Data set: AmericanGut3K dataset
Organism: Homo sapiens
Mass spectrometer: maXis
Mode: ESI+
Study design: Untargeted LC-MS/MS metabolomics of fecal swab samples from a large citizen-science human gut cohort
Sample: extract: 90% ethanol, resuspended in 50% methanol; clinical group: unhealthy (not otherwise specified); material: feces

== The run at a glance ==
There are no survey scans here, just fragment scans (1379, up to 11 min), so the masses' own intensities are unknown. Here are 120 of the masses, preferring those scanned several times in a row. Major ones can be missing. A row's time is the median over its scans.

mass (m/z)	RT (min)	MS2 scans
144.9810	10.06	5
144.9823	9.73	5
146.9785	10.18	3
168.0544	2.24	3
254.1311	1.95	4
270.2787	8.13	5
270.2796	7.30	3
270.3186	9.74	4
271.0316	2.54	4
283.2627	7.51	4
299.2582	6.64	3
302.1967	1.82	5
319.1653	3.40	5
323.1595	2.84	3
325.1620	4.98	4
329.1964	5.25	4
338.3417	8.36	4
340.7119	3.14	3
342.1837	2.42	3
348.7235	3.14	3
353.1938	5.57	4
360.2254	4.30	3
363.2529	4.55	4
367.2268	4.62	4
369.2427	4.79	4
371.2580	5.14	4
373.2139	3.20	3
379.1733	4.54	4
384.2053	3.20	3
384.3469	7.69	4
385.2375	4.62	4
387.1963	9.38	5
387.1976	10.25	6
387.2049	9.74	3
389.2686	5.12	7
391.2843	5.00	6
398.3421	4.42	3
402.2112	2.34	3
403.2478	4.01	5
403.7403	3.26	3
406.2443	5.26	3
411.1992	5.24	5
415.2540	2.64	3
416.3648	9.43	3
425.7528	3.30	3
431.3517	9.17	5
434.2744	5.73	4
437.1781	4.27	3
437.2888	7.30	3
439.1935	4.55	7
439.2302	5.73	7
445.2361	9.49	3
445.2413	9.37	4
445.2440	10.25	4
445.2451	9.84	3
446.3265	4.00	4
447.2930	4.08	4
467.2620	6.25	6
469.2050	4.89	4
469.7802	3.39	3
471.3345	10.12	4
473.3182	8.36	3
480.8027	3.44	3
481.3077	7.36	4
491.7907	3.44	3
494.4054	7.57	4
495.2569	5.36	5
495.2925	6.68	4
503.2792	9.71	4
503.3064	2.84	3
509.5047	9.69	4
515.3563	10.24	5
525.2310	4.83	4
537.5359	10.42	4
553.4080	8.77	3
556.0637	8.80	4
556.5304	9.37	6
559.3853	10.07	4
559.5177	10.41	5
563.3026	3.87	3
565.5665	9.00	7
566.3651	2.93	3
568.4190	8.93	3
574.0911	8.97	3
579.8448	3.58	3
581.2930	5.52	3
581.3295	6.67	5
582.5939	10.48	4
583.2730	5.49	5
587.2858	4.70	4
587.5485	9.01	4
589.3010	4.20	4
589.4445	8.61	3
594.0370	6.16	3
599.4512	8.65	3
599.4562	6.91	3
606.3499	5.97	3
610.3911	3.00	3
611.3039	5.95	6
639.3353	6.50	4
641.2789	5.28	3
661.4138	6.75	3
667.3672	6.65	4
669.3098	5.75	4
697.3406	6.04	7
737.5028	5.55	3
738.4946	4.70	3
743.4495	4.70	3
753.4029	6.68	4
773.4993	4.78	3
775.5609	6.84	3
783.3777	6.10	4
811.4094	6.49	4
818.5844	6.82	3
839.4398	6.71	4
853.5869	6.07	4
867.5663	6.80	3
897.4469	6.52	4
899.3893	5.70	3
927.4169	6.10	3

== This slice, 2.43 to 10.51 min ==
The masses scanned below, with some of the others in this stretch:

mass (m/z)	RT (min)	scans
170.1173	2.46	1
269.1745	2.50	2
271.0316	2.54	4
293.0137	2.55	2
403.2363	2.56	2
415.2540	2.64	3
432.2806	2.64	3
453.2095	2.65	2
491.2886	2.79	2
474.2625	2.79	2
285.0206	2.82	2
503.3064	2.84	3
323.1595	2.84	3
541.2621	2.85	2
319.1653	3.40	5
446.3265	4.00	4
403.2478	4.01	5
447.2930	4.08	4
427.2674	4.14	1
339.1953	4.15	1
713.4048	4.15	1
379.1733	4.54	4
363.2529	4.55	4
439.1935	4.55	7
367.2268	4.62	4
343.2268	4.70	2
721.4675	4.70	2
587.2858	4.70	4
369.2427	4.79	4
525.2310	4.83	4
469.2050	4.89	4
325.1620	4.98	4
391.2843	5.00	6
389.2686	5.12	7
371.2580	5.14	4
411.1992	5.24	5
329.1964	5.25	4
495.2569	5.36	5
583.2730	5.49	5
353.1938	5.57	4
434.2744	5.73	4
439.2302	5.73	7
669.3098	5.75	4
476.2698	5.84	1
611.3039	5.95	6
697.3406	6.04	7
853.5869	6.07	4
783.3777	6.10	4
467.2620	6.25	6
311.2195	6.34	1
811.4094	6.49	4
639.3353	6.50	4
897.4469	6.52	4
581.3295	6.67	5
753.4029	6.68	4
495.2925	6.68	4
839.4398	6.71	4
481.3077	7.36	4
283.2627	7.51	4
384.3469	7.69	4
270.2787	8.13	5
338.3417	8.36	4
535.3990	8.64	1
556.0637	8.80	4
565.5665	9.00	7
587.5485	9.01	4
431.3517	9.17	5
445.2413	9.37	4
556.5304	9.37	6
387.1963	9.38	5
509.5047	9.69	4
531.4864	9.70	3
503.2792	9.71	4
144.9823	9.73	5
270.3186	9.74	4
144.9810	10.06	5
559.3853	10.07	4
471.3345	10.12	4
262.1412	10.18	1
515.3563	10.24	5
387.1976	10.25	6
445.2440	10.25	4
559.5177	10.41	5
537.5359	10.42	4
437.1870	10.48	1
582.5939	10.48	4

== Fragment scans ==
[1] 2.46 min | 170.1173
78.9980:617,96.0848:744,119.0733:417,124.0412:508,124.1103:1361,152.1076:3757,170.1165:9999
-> C9H16NO2+; most likely C9H15NO2 as [M+H]+. No structure assigned. This scan alone may not settle the call. Confidence 0.71.
Peaks: 119.0733: C8H9N+•; 152.1076: C9H14NO+ loss of H2O; 170.1165: C9H16NO2+ (precursor)

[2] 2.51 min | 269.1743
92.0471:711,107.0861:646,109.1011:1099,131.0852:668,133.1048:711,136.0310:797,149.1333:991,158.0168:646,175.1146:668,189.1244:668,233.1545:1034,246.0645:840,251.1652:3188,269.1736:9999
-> C15H25O4+; most likely C15H24O4 as [M+H]+. No structure assigned.

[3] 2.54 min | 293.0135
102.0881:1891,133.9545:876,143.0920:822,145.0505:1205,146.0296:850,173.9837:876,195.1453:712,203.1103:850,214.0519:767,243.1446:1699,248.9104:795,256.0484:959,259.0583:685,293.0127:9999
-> The ion is C9H10N4NaO2S2+. This ion alone may not settle the call.

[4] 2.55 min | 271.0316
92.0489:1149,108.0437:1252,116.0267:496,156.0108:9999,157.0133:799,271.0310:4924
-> C9H10N4O2S2, seen as [M+H]+. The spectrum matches sulfamethizole, Cc1nnc(NS(=O)(=O)c2ccc(N)cc2)s1 (MSI level 2). (Benzenoids > Benzene and substituted derivatives).
Peaks: 92.0489: C6H6N+ (*c1ccc(N)cc1); 108.0437: C6H6NO+; 116.0267: C3H6N3S+; 156.0108: C6H6NO2S+ (*S(=O)(=O)c1ccc(N)cc1); 271.0310: C9H11N4O2S2+ (precursor)

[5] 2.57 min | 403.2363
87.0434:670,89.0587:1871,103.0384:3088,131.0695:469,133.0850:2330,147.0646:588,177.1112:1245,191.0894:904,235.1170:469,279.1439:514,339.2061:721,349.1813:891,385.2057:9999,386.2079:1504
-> Probably not a sample metabolite as such: magnesium adduct ion, MgC14H36N4O6Na+. Confidence 0.73.

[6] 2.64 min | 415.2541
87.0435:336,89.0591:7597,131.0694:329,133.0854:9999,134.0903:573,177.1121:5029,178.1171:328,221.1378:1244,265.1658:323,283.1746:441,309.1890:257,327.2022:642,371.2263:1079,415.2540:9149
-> Level 2: Nonaethylene glycol | C18H38O10 | [M+H]+ | OCCOCCOCCOCCOCCOCCOCCOCCOCCO. Compound class: Organic oxygen compounds > Organooxygen compounds.
Peaks: 87.0435: C4H7O2+; 89.0591: C4H9O2+ (*CCOCCO); 131.0694: C6H11O3+; 133.0854: C6H13O3+ (*CCOCCOCCO); 177.1121: C8H17O4+ (*CCOCCOCCOCCO); 221.1378: C10H21O5+ (*CCOCCOCCOCCOCCO); 283.1746: C12H27O7+ (*OCCOCCOCCOCCOCCOCCO); 309.1890: C14H29O7+ (*CCOCCOCCOCCOCCOCCOCCO); 327.2022: C14H31O8+ (*OCCOCCOCCOCCOCCOCCOCCO); 371.2263: C16H35O9+ loss of C2H4O; 415.2540: C18H39O10+ (precursor)

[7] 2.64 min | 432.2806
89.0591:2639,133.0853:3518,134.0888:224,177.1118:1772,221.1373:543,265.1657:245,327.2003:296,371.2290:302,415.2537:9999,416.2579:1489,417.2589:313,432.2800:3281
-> Appears at about the same time as scan 6, and the two masses fit one molecule, C18H38O10, as [M+H]+ there and [M+NH4]+ here. Likely Nonaethylene glycol, OCCOCCOCCOCCOCCOCCOCCOCCOCCO (C18H38O10, [M+NH4]+). Confidence 0.87. Class: Organooxygen compounds.
Peaks: 89.0591: C4H9O2+ (*CCOCCO); 133.0853: C6H13O3+ (*CCOCCOCCO); 177.1118: C8H17O4+ (*CCOCCOCCOCCO); 221.1373: C10H21O5+ (*CCOCCOCCOCCOCCO); 415.2537: C18H39O10+ loss of NH3; 432.2800: C18H42NO10+ (precursor)
Possible structures for C18H38O10 [M+NH4]+ (probability): 0.87 Nonaethylene glycol, OCCOCCOCCOCCOCCOCCOCCOCCOCCO; 0.13 other

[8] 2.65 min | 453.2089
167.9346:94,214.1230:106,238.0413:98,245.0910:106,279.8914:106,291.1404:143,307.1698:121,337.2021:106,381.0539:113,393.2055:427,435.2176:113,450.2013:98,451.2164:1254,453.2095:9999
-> Appears at about the same time as scan 6, and together they fit one molecule, C18H38O10, as [M+H]+ there and [M+K]+ here. So this ion is probably C18H38KO10+.

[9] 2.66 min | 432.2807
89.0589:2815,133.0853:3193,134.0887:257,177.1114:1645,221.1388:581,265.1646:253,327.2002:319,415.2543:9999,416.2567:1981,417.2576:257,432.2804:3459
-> Comes out with scan 6, and together they fit one molecule, C18H38O10, as [M+H]+ there and [M+NH4]+ here. Likely Nonaethylene glycol, OCCOCCOCCOCCOCCOCCOCCOCCOCCO (C18H38O10, [M+NH4]+). Confidence 0.87.
Peaks: 89.0589: C4H9O2+ (*CCOCCO); 133.0853: C6H13O3+ (*CCOCCOCCO); 177.1114: C8H17O4+ (*CCOCCOCCOCCO); 221.1388: C10H21O5+ (*CCOCCOCCOCCOCCO); 415.2543: C18H39O10+ loss of NH3; 432.2804: C18H42NO10+ (precursor)
Possible structures for C18H38O10 [M+NH4]+ (probability): 0.87 Nonaethylene glycol, OCCOCCOCCOCCOCCOCCOCCOCCOCCO; 0.13 other

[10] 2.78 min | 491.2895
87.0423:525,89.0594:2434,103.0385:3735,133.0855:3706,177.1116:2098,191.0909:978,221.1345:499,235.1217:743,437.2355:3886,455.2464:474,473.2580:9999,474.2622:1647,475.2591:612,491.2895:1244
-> Best ion formula, uncertain: C28H44O5P+. This spectrum alone may not be enough to confirm it.

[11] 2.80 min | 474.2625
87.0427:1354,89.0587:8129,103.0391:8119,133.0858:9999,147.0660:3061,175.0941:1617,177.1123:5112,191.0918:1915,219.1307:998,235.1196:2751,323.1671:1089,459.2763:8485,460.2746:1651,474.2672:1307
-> By mass alone: 103.0391 C4H7O3+, 89.0587 C4H9O2+. Commonly read as 89.0587 (polyethylene glycol unit), though other structures fit.

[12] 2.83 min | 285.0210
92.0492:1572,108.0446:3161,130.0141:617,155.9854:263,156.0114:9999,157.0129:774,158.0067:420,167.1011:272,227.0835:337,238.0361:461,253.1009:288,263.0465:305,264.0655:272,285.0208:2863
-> Likely Sulfachloropyridazine, Nc1ccc(S(=O)(=O)Nc2ccc(Cl)nn2)cc1 (C10H9ClN4O2S, [M+H]+). Confidence 0.89. Class: Benzene and substituted derivatives.
Peaks: 92.0492: C6H6N+ (*c1ccc(N)cc1); 108.0446: C6H6NO+; 156.0114: C6H6NO2S+ (*S(=O)(=O)c1ccc(N)cc1); 238.0361: C10H9ClN3O2+ loss of HNS; 285.0208: C10H10ClN4O2S+ (precursor)
Possible structures for C10H9ClN4O2S [M+H]+ (probability): 0.89 Sulfachloropyridazine, Nc1ccc(S(=O)(=O)Nc2ccc(Cl)nn2)cc1; 0.04 Sulfaclozine, Nc1ccc(S(=O)(=O)Nc2cncc(Cl)n2)cc1; 0.07 other

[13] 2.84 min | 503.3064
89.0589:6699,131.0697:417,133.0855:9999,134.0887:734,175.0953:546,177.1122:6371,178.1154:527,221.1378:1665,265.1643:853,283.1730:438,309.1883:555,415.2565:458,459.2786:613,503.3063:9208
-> C22H46O12, seen as [M+H]+. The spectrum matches undecaethylene glycol, OCCOCCOCCOCCOCCOCCOCCOCCOCCOCCOCCO (MSI level 2).
Peaks: 89.0589: C4H9O2+ (*CCOCCO); 131.0697: C6H11O3+; 133.0855: C6H13O3+ (*CCOCCOCCO); 175.0953: C8H15O4+; 177.1122: C8H17O4+ (*CCOCCOCCOCCO); 221.1378: C10H21O5+ (*CCOCCOCCOCCOCCO); 265.1643: C12H25O6+ (*CCOCCOCCOCCOCCOCCO); 283.1730: C12H27O7+ (*OCCOCCOCCOCCOCCOCCO); 503.3063: C22H47O12+ (precursor)

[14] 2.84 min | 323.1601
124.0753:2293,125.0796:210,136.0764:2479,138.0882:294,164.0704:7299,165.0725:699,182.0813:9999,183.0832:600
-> Best ion formula, uncertain: C16H23N2O5+. Confidence 0.51.
Peaks: 124.0753: C7H10NO+; 136.0764: C8H10NO+; 164.0704: C9H10NO2+; 182.0813: C9H12NO3+

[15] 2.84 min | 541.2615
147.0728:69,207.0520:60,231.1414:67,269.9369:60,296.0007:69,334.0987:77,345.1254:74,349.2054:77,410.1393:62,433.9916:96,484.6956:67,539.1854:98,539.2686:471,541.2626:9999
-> Appears at about the same time as scan 13, and the two masses fit one molecule, C22H46O12, as [M+H]+ there and [M+K]+ here. The ion is then C22H46KO12+.

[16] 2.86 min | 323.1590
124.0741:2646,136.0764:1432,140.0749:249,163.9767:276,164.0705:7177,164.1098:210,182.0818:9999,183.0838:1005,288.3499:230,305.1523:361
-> Best ion formula, uncertain: C16H23N2O5+. This scan alone may not settle the call. Confidence 0.80.
Peaks: 136.0764: C8H10NO+; 164.0705: C9H10NO2+; 182.0818: C9H12NO3+

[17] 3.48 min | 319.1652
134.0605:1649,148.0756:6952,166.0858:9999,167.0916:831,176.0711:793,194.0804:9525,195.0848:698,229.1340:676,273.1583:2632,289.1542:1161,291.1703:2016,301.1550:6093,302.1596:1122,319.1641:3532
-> C17H23N2O4+; most likely C17H22N2O4 as [M+H]+. No structure assigned. Confidence 0.95.
Peaks: 134.0605: C8H8NO+; 148.0756: C9H10NO+; 166.0858: C9H12NO2+; 176.0711: C10H10NO2+; 194.0804: C10H12NO3+; 229.1340: C14H17N2O+ loss of C3H6O3; 273.1583: C16H21N2O2+ loss of CH2O2; 289.1542: C16H21N2O3+ loss of CH2O; 291.1703: C16H23N2O3+ loss of CO; 301.1550: C17H21N2O3+ loss of H2O; 319.1641: C17H23N2O4+ (precursor)

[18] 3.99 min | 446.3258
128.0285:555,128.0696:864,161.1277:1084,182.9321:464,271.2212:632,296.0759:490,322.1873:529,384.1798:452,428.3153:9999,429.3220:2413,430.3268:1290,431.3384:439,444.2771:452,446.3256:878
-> The ion is C27H44NO4+. Confidence 0.97. Class: Steroids and steroid derivatives.
Peaks: 128.0696: C6H10NO2+; 428.3153: C27H42NO3+ loss of H2O; 429.3220: C27H43NO3+•; 446.3256: C27H44NO4+ (precursor)

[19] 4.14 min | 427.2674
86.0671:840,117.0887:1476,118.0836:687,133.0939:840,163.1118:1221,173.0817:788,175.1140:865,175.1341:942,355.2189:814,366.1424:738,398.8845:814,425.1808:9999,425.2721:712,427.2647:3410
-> By mass alone: 163.1118 C11H15O+.

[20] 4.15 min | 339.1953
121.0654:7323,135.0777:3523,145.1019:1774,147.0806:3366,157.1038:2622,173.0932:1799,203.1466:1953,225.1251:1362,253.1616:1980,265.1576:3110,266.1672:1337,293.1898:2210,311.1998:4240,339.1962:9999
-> The ion is C22H27O3+. Confidence 0.94.
Peaks: 121.0654: C8H9O+; 145.1019: C11H13+; 147.0806: C10H11O+; 265.1576: C19H21O+ loss of C3H6O2; 266.1672: C19H22O+•; 293.1898: C21H25O+ loss of CH2O2; 311.1998: C21H27O2+ loss of CO; 339.1962: C22H27O3+ (precursor)
Possible structures (probability): 0.19 CC12C=CC(=O)C=C1CCC1C2C=CC2(C)C1CCC21CCC(=O)O1 as [M+H]+; 0.19 CC1CC2C3CCC4=CC(=O)C=CC4(C)C3C(O)CC2(C)C1(O)C(=O)CO as [M+H-2H2O]+; 0.08 CC1CC2C3CCC4=CC(=O)C=CC4(C)C3C=CC2(C)C1(O)C(=O)CO as [M+H-H2O]+; 0.03 Etiprednol, CCOC(=O)C1(O)CCC2C3CCC4=CC(=O)C=CC4(C)C3C(O)CC21C as [M+H-2H2O]+; 0.51 other

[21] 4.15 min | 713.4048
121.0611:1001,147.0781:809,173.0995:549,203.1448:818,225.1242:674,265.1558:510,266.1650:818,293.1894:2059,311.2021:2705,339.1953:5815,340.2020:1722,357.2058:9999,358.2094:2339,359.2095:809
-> Best ion formula, uncertain: C44H57O8+. This ion alone may not settle the call. Confidence 0.82.
Peaks: 293.1894: C21H25O+; 339.1953: C22H27O3+; 340.2020: C22H28O3+•; 357.2058: C22H29O4+

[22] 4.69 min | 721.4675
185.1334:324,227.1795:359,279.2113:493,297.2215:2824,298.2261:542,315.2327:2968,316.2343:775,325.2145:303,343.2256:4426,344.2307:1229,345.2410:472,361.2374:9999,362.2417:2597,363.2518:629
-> Best ion formula, uncertain: C44H65O8+. Confidence 0.51.
Peaks: 279.2113: C21H27+; 297.2215: C21H29O+; 315.2327: C21H31O2+; 343.2256: C22H31O3+; 345.2410: C22H33O3+; 361.2374: C22H33O4+; 363.2518: C22H35O4+

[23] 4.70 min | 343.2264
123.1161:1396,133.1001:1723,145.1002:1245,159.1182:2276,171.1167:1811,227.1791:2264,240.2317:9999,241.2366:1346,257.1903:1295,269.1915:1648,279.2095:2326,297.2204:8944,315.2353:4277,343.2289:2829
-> The ion is C22H31O3+.

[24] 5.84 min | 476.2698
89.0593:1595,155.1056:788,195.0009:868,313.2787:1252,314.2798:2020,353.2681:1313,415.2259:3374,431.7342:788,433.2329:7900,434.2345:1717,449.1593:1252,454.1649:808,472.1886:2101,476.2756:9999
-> By mass alone: 89.0593 C4H9O2+. Commonly read as 89.0593 (polyethylene glycol unit), though other structures fit.

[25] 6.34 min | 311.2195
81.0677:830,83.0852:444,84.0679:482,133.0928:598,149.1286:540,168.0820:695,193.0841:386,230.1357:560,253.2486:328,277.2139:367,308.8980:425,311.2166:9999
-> Best ion formula, uncertain: C16H32NaO4+. This scan alone may not settle the call.

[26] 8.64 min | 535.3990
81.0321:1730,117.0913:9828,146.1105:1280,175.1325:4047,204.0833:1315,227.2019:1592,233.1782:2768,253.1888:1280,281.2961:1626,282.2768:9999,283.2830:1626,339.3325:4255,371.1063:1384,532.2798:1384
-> By mass alone: 117.0913 C6H13O2+.

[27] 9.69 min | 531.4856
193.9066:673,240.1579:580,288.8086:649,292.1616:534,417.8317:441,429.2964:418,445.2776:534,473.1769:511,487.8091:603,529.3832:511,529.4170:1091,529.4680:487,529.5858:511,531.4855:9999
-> Best ion formula, uncertain: C32H64N2NaO2+. This ion alone may not settle the call.

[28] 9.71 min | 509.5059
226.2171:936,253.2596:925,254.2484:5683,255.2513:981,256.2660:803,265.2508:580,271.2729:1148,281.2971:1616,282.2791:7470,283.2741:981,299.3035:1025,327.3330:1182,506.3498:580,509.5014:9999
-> Best ion formula, uncertain: C32H65N2O2+. This scan alone may not settle the call. Confidence 0.76.
Peaks: 226.2171: C14H28NO+; 254.2484: C16H32NO+; 265.2508: C18H33O+; 271.2729: C16H35N2O+; 282.2791: C18H36NO+; 283.2741: C17H35N2O+; 299.3035: C18H39N2O+; 509.5014: C32H65N2O2+ (precursor)
Possible structures for C32H64N2O2 [M+H]+ (probability): 0.09 N-[2-(tetradecanoylamino)ethyl]hexadecanamide, CCCCCCCCCCCCCCCC(=O)NCCNC(=O)CCCCCCCCCCCCC; 0.03 N-[4-(tetradecanoylamino)butyl]tetradecanamide, CCCCCCCCCCCCCC(=O)NCCCCNC(=O)CCCCCCCCCCCCC; 0.88 other

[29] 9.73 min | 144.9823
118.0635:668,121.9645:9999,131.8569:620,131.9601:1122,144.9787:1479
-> Best ion formula, uncertain: C2H7ClO3P+. This scan alone may not settle the call. Some main peaks are unassigned, so the spectrum may be mixed.

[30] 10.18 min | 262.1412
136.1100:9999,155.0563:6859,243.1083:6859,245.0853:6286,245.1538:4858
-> C13H21NNaO3+; most likely C13H21NO3 as [M+Na]+. No structure assigned.

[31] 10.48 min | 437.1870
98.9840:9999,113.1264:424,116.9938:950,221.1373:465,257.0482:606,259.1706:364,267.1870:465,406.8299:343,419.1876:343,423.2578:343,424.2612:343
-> Ranked ion formulas (unconfirmed): C18H34N2O6PS+, score 0.14.

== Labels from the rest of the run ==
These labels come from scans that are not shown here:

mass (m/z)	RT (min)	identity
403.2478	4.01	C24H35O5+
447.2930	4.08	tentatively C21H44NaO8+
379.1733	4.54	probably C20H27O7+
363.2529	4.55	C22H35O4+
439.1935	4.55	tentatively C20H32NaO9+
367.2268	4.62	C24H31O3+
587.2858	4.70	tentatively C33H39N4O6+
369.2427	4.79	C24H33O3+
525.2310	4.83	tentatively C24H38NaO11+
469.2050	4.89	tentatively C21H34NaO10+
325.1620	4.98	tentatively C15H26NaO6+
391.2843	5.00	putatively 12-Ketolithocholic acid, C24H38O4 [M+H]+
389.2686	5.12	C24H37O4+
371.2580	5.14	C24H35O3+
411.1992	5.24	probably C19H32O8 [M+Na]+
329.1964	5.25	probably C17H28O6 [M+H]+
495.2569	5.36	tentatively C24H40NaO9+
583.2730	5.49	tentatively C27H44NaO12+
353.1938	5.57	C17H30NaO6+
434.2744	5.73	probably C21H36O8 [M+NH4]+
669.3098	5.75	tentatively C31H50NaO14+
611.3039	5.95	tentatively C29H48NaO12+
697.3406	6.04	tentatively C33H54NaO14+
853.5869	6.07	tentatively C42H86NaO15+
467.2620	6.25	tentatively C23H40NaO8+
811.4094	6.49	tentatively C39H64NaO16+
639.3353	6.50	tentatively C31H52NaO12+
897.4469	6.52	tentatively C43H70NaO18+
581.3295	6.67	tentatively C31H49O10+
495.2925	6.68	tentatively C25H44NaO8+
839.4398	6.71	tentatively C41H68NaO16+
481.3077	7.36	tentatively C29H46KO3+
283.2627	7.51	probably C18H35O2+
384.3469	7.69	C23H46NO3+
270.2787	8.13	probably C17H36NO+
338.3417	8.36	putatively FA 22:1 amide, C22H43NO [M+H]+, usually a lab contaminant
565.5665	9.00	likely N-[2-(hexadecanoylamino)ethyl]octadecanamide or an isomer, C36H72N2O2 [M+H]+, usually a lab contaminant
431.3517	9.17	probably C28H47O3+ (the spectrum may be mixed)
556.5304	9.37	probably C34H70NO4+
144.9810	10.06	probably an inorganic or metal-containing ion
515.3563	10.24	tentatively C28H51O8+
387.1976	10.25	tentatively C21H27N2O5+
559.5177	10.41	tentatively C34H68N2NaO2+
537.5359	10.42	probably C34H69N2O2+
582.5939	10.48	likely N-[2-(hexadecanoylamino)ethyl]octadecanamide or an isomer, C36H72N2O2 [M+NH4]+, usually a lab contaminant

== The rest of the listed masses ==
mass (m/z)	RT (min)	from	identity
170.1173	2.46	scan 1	probably C9H15NO2 [M+H]+
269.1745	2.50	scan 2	probably C15H24O4 [M+H]+
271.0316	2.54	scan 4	putatively sulfamethizole, C9H10N4O2S2 [M+H]+, often an added standard
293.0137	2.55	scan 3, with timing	probably [M+Na]+ of the molecule that gives 271.0316 (putatively sulfamethizole), often an added standard
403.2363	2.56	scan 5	probably a magnesium adduct ion, in a PEG-type series, so probably a contaminant
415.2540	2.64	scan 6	putatively Nonaethylene glycol, C18H38O10 [M+H]+, usually a lab contaminant
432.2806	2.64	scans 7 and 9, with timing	probably [M+NH4]+ of the molecule that gives 415.2540 (putatively Nonaethylene glycol), usually a lab contaminant
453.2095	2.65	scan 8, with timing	probably [M+K]+ of the molecule that gives 415.2540 (putatively Nonaethylene glycol), usually a lab contaminant
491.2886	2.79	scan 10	tentatively C28H44O5P+, in a PEG-type series, so probably a contaminant
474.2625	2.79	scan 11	unknown
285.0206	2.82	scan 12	likely Sulfachloropyridazine, C10H9ClN4O2S [M+H]+, often an added standard
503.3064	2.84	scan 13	putatively undecaethylene glycol, C22H46O12 [M+H]+, usually a lab contaminant
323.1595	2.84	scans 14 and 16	tentatively C16H23N2O5+
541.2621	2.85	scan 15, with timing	probably [M+K]+ of the molecule that gives 503.3064 (putatively undecaethylene glycol), usually a lab contaminant
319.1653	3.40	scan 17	probably C17H22N2O4 [M+H]+
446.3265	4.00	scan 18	C27H44NO4+
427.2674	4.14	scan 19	unknown
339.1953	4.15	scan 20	C22H27O3+
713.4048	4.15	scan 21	tentatively C44H57O8+
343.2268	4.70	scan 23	probably C22H31O3+
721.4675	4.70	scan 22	tentatively C44H65O8+
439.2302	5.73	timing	probably [M+Na]+ of the molecule that gives 434.2744 (C21H36O8)
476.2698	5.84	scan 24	unknown
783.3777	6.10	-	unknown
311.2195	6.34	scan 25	tentatively C16H32NaO4+
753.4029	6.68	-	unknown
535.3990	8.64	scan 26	unknown
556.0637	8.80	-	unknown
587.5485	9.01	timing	probably [M+Na]+ of the molecule that gives 565.5665 (likely N-[2-(hexadecanoylamino)ethyl]octadecanamide or an isomer), usually a lab contaminant
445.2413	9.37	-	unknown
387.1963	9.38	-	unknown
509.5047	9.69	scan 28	tentatively C32H65N2O2+
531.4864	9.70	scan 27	tentatively C32H64N2NaO2+
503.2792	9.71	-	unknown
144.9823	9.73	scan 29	tentatively C2H7ClO3P+ (the spectrum may be mixed)
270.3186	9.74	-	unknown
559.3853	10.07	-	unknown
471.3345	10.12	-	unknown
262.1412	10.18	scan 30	probably C13H21NO3 [M+Na]+
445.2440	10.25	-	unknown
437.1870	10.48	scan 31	unknown

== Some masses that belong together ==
- At 2.54 min, 2 masses probably come from one molecule, putatively sulfamethizole (C9H10N4O2S2), often an added standard: 271.0316 [M+H]+ and 293.0137 [M+Na]+.
- At 2.64 min, 3 masses probably come from one molecule, putatively Nonaethylene glycol (C18H38O10), usually a lab contaminant: 415.2540 [M+H]+, 432.2806 [M+NH4]+ and 453.2095 [M+K]+.
- At 2.84 min, 2 masses probably come from one molecule, putatively undecaethylene glycol (C22H46O12), usually a lab contaminant: 503.3064 [M+H]+ and 541.2621 [M+K]+.
- At 5.73 min, 2 masses probably come from one molecule, C21H36O8: 434.2744 [M+NH4]+ and 439.2302 [M+Na]+.
- At 9.00 min, 2 masses probably come from one molecule, likely N-[2-(hexadecanoylamino)ethyl]octadecanamide or an isomer (C36H72N2O2), usually a lab contaminant: 565.5665 [M+H]+ and 587.5485 [M+Na]+.